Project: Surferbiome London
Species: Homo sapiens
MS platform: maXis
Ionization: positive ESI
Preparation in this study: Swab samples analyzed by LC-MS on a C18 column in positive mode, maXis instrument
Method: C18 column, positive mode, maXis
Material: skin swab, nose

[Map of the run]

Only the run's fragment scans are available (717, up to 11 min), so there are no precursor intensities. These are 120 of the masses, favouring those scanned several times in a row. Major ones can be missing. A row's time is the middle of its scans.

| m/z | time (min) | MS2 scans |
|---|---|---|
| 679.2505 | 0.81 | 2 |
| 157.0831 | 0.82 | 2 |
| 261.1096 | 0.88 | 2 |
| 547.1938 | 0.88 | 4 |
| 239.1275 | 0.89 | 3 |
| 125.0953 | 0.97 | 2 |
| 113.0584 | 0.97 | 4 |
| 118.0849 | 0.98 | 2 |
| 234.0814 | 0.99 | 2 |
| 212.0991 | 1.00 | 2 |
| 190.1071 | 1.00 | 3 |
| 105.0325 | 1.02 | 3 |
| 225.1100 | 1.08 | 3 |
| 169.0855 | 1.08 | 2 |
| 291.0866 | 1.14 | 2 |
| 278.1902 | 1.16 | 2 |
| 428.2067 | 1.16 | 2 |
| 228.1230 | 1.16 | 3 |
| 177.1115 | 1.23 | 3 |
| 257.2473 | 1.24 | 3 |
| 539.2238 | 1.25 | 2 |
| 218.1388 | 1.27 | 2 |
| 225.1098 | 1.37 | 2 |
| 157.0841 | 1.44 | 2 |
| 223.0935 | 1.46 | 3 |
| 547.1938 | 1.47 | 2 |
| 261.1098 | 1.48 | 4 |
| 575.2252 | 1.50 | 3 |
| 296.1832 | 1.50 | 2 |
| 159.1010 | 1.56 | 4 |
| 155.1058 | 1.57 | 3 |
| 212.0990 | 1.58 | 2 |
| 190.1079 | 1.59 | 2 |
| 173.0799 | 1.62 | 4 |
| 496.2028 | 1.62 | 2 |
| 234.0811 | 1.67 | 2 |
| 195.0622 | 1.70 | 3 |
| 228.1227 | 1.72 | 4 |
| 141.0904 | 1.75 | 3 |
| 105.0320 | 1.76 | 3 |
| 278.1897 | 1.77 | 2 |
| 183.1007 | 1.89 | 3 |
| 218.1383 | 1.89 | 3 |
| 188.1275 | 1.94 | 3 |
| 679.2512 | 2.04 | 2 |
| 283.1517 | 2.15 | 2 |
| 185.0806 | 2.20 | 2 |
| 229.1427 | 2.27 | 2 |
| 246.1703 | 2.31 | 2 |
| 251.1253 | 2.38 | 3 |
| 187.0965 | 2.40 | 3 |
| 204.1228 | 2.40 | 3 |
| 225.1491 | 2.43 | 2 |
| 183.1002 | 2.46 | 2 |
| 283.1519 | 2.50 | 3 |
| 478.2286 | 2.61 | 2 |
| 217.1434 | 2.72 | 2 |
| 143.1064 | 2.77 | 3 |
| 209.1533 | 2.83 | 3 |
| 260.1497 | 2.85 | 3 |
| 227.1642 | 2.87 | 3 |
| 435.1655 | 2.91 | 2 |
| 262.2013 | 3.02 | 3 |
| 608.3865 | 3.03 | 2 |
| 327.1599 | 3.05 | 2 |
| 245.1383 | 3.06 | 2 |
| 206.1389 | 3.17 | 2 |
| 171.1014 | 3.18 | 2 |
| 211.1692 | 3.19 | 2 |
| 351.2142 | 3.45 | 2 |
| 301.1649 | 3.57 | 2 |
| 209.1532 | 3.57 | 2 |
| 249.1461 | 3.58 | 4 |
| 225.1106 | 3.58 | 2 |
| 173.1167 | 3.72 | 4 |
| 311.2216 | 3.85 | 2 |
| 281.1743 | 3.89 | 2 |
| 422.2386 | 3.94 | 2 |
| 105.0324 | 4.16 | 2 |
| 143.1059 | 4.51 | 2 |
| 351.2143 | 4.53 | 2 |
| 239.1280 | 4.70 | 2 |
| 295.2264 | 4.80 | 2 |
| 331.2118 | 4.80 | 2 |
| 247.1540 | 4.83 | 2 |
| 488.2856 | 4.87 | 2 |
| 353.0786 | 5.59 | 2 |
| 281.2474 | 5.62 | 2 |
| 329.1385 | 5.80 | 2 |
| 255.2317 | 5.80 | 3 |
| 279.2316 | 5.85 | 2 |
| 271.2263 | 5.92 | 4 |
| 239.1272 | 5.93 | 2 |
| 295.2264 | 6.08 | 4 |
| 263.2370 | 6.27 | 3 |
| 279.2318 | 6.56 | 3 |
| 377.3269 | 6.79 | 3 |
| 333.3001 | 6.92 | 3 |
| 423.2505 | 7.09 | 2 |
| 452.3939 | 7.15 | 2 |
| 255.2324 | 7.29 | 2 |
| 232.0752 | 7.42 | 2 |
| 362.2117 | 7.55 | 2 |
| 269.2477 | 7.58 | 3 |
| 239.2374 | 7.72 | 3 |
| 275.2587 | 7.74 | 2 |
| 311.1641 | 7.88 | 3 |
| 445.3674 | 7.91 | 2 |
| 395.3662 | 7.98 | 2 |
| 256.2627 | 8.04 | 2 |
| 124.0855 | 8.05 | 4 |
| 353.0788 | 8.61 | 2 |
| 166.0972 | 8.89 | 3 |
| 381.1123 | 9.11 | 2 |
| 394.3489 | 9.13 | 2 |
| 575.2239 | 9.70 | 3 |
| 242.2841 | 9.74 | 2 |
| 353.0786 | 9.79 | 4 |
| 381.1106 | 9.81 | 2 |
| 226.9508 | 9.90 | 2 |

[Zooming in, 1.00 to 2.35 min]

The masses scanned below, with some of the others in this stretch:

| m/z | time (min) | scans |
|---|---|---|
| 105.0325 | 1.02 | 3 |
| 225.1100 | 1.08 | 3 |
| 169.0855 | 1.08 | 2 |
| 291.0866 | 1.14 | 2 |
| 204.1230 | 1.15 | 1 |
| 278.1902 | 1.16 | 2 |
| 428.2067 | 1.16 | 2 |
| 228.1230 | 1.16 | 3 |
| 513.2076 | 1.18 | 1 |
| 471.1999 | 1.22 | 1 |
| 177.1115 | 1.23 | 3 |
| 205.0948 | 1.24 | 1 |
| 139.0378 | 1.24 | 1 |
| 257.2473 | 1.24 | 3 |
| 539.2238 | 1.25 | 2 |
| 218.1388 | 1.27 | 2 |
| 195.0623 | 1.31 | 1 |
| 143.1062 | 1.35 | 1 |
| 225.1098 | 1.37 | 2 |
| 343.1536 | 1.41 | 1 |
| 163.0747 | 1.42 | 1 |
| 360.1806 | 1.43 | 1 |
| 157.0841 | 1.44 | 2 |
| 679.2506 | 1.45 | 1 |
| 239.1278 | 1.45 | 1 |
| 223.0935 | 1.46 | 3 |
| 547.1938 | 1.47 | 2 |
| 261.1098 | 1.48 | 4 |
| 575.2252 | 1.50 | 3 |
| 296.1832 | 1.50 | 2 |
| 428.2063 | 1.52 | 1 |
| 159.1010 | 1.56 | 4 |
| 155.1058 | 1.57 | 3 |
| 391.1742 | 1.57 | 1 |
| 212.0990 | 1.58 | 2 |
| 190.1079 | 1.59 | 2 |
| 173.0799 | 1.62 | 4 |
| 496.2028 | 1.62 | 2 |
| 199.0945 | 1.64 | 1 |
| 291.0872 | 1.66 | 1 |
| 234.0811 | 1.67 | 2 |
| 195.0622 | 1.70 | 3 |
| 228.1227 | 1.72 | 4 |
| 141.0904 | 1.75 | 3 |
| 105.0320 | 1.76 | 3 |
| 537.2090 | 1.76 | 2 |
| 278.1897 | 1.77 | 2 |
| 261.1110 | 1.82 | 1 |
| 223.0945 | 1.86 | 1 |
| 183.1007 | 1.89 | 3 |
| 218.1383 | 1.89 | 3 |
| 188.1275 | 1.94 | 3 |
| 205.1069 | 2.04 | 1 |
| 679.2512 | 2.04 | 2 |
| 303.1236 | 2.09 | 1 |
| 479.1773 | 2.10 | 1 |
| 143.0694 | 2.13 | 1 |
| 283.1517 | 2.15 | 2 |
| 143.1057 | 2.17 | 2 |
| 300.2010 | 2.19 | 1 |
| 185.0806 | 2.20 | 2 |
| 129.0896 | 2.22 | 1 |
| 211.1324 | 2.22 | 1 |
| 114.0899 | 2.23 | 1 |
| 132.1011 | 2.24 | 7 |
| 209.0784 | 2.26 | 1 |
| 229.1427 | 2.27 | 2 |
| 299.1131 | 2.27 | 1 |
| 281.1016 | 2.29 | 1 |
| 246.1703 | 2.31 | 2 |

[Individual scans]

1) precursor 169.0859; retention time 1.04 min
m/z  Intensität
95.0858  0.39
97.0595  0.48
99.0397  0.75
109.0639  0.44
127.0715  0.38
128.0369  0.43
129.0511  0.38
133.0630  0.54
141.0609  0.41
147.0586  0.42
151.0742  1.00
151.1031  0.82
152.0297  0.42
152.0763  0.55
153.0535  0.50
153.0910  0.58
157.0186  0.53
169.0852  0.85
The ion is C9H13O3+. Much of the strong signal is not assigned to this ion.

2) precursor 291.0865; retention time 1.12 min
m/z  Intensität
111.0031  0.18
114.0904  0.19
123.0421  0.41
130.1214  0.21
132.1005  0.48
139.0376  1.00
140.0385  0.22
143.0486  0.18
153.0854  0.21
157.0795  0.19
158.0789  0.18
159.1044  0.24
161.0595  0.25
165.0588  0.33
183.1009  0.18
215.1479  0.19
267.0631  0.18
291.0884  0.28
C15H15O6+; most likely C15H14O6 as [M+H]+. No structure assigned. Much of the strong signal is not assigned to this ion.

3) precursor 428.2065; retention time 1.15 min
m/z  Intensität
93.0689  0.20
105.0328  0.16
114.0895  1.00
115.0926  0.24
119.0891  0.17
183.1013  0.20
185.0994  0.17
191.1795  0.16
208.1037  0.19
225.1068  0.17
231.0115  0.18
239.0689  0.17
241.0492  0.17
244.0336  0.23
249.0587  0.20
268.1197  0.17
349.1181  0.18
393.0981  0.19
Tentative composition C24H30NO6+. This scan alone may not settle the call.

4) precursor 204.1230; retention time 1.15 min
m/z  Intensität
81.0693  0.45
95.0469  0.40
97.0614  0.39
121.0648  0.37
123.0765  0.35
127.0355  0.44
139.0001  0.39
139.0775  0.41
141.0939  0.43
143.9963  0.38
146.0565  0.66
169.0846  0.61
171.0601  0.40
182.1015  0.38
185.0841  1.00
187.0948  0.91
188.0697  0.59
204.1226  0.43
The ion is C9H18NO4+. Much of the strong signal is not assigned to this ion.

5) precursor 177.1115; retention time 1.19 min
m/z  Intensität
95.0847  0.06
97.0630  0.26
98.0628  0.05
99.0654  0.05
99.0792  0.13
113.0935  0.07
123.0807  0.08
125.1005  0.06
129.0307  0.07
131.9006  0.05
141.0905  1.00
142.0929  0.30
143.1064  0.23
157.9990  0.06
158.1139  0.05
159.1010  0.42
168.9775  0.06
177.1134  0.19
C8H17O4+; most likely C8H16O4 as [M+H]+. No structure assigned. This scan alone may not settle the call.
Peak formulas, by exact mass: m/z 95.0847 C7H11+ | m/z 99.0792 C6H11O+ loss of C2H6O3 | m/z 123.0807 C8H11O+ loss of 3 H2O | m/z 141.0905 C8H13O2+ loss of 2 H2O | m/z 159.1010 C8H15O3+ loss of H2O | m/z 177.1134 precursor

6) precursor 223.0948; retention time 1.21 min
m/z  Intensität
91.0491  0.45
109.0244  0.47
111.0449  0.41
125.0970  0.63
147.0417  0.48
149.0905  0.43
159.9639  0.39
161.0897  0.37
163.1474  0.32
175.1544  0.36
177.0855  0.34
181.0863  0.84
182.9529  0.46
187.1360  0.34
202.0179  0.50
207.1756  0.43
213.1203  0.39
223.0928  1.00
Tentative composition C10H16NaO4+. Another ion of the same compound would help confirm this. Much of the strong signal is not assigned to this ion.

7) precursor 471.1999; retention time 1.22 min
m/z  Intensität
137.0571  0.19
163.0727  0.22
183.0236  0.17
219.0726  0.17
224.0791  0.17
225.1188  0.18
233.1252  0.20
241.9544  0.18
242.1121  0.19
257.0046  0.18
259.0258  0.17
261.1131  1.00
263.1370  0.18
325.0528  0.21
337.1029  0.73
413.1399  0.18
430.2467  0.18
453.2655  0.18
Tentative composition C24H32NaO8+. This scan alone may not settle the call. Much of the strong signal is not assigned to this ion.

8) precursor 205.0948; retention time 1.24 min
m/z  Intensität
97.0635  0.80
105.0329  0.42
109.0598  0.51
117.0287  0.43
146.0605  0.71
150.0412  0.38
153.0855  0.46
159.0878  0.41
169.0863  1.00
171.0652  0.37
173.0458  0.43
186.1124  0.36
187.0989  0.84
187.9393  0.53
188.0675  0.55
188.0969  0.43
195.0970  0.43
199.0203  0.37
Mass differences fit NH3 to 188.0675, CH2O2 to 159.0878.

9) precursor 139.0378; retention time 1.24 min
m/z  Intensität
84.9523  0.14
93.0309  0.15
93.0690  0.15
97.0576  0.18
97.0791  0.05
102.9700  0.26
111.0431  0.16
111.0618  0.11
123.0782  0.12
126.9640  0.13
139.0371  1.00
Mass differences fit CO to 111.0431, CH2O2 to 93.0309.

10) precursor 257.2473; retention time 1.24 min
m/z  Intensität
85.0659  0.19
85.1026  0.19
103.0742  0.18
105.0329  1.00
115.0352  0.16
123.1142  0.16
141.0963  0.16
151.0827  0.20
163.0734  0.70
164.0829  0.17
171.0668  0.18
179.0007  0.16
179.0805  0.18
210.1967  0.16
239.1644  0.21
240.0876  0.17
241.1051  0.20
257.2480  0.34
Tentative composition C16H33O2+. Much of the strong signal is not assigned to this ion.

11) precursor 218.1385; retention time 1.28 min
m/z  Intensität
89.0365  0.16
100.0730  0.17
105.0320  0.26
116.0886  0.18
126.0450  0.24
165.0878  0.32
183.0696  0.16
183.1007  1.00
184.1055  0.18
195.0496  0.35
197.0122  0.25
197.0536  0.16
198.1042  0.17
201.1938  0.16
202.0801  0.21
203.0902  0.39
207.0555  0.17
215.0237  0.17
The ion is C10H20NO4+. Much of the strong signal is not assigned to this ion.

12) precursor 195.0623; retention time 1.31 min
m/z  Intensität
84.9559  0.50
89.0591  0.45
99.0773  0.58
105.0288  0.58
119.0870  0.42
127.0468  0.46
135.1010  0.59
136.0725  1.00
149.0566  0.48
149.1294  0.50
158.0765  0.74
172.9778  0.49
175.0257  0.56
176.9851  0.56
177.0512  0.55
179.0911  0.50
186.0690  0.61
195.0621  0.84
Tentative composition C8H12NaO4+. Another ion of the same compound would help confirm this. Much of the strong signal is not assigned to this ion.

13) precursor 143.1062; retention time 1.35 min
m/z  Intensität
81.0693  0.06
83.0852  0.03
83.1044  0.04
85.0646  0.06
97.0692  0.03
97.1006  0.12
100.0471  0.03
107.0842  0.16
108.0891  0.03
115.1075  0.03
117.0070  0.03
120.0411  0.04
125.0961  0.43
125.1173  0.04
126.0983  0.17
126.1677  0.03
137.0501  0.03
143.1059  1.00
The ion is C8H15O2+.
Peak formulas, by exact mass: m/z 81.0693 C6H9+ loss of C2H6O2 | m/z 83.0852 C6H11+ loss of C2H4O2 | m/z 85.0646 C5H9O+ loss of C3H6O | m/z 97.1006 C7H13+ loss of CH2O2 | m/z 107.0842 C8H11+ loss of 2 H2O | m/z 125.0961 C8H13O+ loss of H2O | m/z 143.1059 precursor
Candidates for C8H14O2 [M+H]+, with the chance of each: 9% CCCC1CCCC(=O)O1 | 9% 4,6-dimethyloxepan-2-one, CC1COC(=O)CC(C)C1 | 7% gamma-Octanolactone, CCCCC1CCC(=O)O1 | 75% something else

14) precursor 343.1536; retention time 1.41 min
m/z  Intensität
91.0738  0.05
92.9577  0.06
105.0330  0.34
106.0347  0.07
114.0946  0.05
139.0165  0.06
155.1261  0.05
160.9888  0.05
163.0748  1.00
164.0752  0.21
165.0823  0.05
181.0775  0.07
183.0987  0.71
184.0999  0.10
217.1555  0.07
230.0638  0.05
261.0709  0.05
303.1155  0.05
[M+H]+ of C20H22O5; a weak lead is Di(propylene glycol) dibenzoate, CC(COCC(C)OC(=O)c1ccccc1)OC(=O)c1ccccc1 or something close to it.
Peak formulas, by exact mass: m/z 105.0330 C7H5O+ | m/z 163.0748 C10H11O2+ loss of C10H12O3
Candidates for C20H22O5 [M+H]+, with the chance of each: 30% Di(propylene glycol) dibenzoate, CC(COCC(C)OC(=O)c1ccccc1)OC(=O)c1ccccc1 | 20% 2-(2-benzoyloxypropoxy)propyl benzoate, CC(COC(=O)c1ccccc1)OCC(C)OC(=O)c1ccccc1 | 10% 3-(3-benzoyloxypropoxy)propyl benzoate, O=C(OCCCOCCCOC(=O)c1ccccc1)c1ccccc1 | 4% 3-(2-benzoyloxypropoxy)propyl benzoate, CC(COCCCOC(=O)c1ccccc1)OC(=O)c1ccccc1 | 36% something else

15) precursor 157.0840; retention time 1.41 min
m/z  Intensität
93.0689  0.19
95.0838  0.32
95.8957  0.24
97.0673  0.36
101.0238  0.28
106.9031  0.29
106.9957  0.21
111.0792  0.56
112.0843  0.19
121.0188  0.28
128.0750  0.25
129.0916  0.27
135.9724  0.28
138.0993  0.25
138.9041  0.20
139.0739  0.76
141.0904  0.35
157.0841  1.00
Tentative composition C6H14NaO3+. This scan alone may not settle the call.

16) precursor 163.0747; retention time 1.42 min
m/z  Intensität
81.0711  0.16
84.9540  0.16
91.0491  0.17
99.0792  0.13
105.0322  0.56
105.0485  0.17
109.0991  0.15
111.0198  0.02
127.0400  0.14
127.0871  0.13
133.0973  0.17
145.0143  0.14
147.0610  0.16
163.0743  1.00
Tentative composition C10H11O2+. This scan alone may not settle the call.

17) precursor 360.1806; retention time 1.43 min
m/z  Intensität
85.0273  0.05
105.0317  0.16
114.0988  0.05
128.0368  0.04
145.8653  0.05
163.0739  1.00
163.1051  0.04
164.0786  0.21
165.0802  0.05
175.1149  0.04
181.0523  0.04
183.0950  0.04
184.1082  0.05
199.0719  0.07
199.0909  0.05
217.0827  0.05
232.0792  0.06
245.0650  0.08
Tentative composition C20H26NO5+.
Peak formulas, by exact mass: m/z 85.0273 C4H5O2+ | m/z 163.0739 C10H11O2+ loss of C10H15NO3

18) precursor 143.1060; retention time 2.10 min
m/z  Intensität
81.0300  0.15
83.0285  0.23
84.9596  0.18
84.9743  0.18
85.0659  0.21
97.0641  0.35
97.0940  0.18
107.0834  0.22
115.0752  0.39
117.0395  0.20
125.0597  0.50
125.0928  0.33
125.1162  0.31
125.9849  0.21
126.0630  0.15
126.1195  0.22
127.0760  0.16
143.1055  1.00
Tentative composition C8H15O2+. This scan alone may not settle the call.

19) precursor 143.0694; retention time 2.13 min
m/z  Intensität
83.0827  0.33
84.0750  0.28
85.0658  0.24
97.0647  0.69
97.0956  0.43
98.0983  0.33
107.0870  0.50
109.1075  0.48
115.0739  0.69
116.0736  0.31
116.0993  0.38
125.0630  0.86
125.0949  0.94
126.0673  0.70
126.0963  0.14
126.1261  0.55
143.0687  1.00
The ion is C7H11O3+. This scan alone may not settle the call. Much of the strong signal is not assigned to this ion.

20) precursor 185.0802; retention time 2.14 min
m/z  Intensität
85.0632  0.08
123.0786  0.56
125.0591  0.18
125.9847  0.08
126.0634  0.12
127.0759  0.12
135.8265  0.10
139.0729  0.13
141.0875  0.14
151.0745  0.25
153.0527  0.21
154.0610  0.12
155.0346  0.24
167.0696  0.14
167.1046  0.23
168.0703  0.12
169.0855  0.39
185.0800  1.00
The ion is C9H13O4+. This scan alone may not settle the call.

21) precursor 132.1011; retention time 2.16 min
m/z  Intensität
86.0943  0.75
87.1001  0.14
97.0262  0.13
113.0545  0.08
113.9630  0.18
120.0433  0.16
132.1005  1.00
The ion is C6H14NO2+. This scan alone may not settle the call.

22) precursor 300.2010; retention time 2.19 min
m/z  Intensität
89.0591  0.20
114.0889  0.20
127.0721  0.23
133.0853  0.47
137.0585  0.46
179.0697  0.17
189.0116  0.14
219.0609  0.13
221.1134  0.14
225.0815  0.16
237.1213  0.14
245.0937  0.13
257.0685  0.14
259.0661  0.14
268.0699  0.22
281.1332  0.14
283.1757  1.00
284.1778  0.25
Tentative composition C12H30NO7+. This scan alone may not settle the call. Much of the strong signal is not assigned to this ion.

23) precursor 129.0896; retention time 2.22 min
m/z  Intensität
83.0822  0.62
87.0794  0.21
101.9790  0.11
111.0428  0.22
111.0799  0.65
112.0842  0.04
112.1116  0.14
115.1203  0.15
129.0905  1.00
Mass differences fit C2H2O to 87.0794.

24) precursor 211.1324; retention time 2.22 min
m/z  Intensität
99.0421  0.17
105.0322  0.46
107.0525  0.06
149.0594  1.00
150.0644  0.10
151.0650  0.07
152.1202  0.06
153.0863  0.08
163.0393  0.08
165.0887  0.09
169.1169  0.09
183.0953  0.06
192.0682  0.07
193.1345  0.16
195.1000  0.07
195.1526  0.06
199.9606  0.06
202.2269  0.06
Tentative composition C12H19O3+.
Peak formulas, by exact mass: m/z 105.0322 C7H5O+ | m/z 149.0594 C9H9O2+ | m/z 195.1000 C11H15O3+ loss of CH4

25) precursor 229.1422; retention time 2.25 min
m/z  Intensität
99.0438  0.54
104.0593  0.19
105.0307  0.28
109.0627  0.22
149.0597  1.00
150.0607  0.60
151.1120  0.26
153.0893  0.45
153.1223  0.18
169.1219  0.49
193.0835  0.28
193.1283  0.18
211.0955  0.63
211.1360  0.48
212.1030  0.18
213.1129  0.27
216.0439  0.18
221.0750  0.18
The ion is C12H21O4+. This scan alone may not settle the call. Much of the strong signal is not assigned to this ion.

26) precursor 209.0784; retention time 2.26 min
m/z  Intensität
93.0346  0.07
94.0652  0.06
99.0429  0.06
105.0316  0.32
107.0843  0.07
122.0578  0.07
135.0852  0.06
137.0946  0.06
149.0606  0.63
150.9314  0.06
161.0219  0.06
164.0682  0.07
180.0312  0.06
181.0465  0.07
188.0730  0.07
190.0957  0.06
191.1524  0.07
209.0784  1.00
Tentative composition C9H14NaO4+. This scan alone may not settle the call.

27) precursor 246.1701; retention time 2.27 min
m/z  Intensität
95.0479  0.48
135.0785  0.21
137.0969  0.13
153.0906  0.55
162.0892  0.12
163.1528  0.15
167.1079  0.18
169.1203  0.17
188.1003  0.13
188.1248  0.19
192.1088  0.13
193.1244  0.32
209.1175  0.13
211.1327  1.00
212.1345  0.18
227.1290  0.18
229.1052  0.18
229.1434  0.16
The ion is C12H24NO4+.

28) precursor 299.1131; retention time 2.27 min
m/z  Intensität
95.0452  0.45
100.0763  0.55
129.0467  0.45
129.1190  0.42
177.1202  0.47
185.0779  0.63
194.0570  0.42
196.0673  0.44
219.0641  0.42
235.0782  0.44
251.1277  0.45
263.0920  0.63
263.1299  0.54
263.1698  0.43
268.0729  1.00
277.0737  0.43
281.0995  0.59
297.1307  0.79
Tentative composition C14H19O7+. Much of the strong signal is not assigned to this ion.

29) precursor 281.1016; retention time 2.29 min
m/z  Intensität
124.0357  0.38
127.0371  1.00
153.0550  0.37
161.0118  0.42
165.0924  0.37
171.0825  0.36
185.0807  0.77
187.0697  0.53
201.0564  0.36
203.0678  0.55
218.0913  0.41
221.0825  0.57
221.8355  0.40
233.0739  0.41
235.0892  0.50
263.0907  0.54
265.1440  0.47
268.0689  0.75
Tentative composition C14H17O6+. This scan alone may not settle the call. Much of the strong signal is not assigned to this ion.

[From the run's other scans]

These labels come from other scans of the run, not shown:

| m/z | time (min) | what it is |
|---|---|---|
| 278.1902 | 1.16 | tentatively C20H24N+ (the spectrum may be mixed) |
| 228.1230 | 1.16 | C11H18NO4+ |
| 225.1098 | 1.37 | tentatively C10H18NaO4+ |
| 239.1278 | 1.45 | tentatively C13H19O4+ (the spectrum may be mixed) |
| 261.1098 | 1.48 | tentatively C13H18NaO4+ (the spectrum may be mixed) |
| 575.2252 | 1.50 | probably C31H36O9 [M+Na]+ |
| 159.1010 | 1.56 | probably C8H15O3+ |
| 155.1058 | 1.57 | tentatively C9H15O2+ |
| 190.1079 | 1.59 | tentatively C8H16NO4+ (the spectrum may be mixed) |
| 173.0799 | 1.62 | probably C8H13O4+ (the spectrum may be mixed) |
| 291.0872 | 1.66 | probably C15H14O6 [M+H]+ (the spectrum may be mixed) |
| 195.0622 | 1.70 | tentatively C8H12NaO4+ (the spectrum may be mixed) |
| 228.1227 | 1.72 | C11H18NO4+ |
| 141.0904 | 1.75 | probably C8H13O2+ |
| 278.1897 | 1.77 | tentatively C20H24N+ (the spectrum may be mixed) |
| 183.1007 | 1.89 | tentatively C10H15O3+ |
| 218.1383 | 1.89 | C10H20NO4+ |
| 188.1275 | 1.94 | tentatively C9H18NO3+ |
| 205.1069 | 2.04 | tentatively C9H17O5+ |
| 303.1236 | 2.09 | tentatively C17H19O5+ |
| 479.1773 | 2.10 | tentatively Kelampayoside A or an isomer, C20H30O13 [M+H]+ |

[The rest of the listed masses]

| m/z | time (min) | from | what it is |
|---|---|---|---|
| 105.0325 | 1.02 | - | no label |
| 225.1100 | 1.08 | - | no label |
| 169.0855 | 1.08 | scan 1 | probably C9H13O3+ (the spectrum may be mixed) |
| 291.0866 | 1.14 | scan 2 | probably C15H14O6 [M+H]+ (the spectrum may be mixed) |
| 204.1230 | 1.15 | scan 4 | probably C9H18NO4+ (the spectrum may be mixed) |
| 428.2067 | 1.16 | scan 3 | tentatively C24H30NO6+ |
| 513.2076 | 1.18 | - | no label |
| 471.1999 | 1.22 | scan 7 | tentatively C24H32NaO8+ (the spectrum may be mixed) |
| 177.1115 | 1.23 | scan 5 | probably C8H16O4 [M+H]+ |
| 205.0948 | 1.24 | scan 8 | no label |
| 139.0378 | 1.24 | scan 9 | no label |
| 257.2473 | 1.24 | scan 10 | tentatively C16H33O2+ (the spectrum may be mixed) |
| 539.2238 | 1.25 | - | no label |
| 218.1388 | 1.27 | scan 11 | probably C10H20NO4+ (the spectrum may be mixed) |
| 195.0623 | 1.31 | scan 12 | tentatively C8H12NaO4+ (the spectrum may be mixed) |
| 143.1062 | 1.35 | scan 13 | C8H15O2+ |
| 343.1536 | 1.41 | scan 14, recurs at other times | tentatively Di(propylene glycol) dibenzoate or an isomer, C20H22O5 [M+H]+, usually a lab contaminant (perhaps background, or a peak's tail) |
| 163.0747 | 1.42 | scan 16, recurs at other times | tentatively C10H11O2+ (perhaps background, or a peak's tail) |
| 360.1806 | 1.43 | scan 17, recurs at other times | tentatively C20H26NO5+ (perhaps background, or a peak's tail) |
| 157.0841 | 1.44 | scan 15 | tentatively C6H14NaO3+ |
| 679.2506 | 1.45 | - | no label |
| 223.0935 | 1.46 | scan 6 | tentatively C10H16NaO4+ (the spectrum may be mixed) |
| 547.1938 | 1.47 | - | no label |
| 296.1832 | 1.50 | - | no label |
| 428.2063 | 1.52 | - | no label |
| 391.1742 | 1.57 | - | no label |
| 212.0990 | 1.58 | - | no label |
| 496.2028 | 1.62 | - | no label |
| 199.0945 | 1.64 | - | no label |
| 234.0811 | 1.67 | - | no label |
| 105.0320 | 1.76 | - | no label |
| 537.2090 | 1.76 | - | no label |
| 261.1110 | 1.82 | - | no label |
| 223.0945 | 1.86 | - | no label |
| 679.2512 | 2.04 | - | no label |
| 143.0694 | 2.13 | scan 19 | probably C7H11O3+ (the spectrum may be mixed) |
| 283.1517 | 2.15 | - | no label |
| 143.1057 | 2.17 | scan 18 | tentatively C8H15O2+ |
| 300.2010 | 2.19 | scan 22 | tentatively C12H30NO7+ (the spectrum may be mixed) |
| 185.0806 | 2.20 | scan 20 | probably C9H13O4+ |
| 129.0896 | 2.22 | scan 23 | no label |
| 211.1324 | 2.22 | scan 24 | tentatively C12H19O3+ |
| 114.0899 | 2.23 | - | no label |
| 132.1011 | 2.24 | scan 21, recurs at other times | probably C6H14NO2+ (perhaps background, or a peak's tail) |
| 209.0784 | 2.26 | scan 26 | tentatively C9H14NaO4+ |
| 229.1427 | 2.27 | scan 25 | probably C12H21O4+ (the spectrum may be mixed) |
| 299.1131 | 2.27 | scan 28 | tentatively C14H19O7+ (the spectrum may be mixed) |
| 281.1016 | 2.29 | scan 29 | tentatively C14H17O6+ (the spectrum may be mixed) |
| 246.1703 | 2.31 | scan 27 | probably C12H24NO4+ |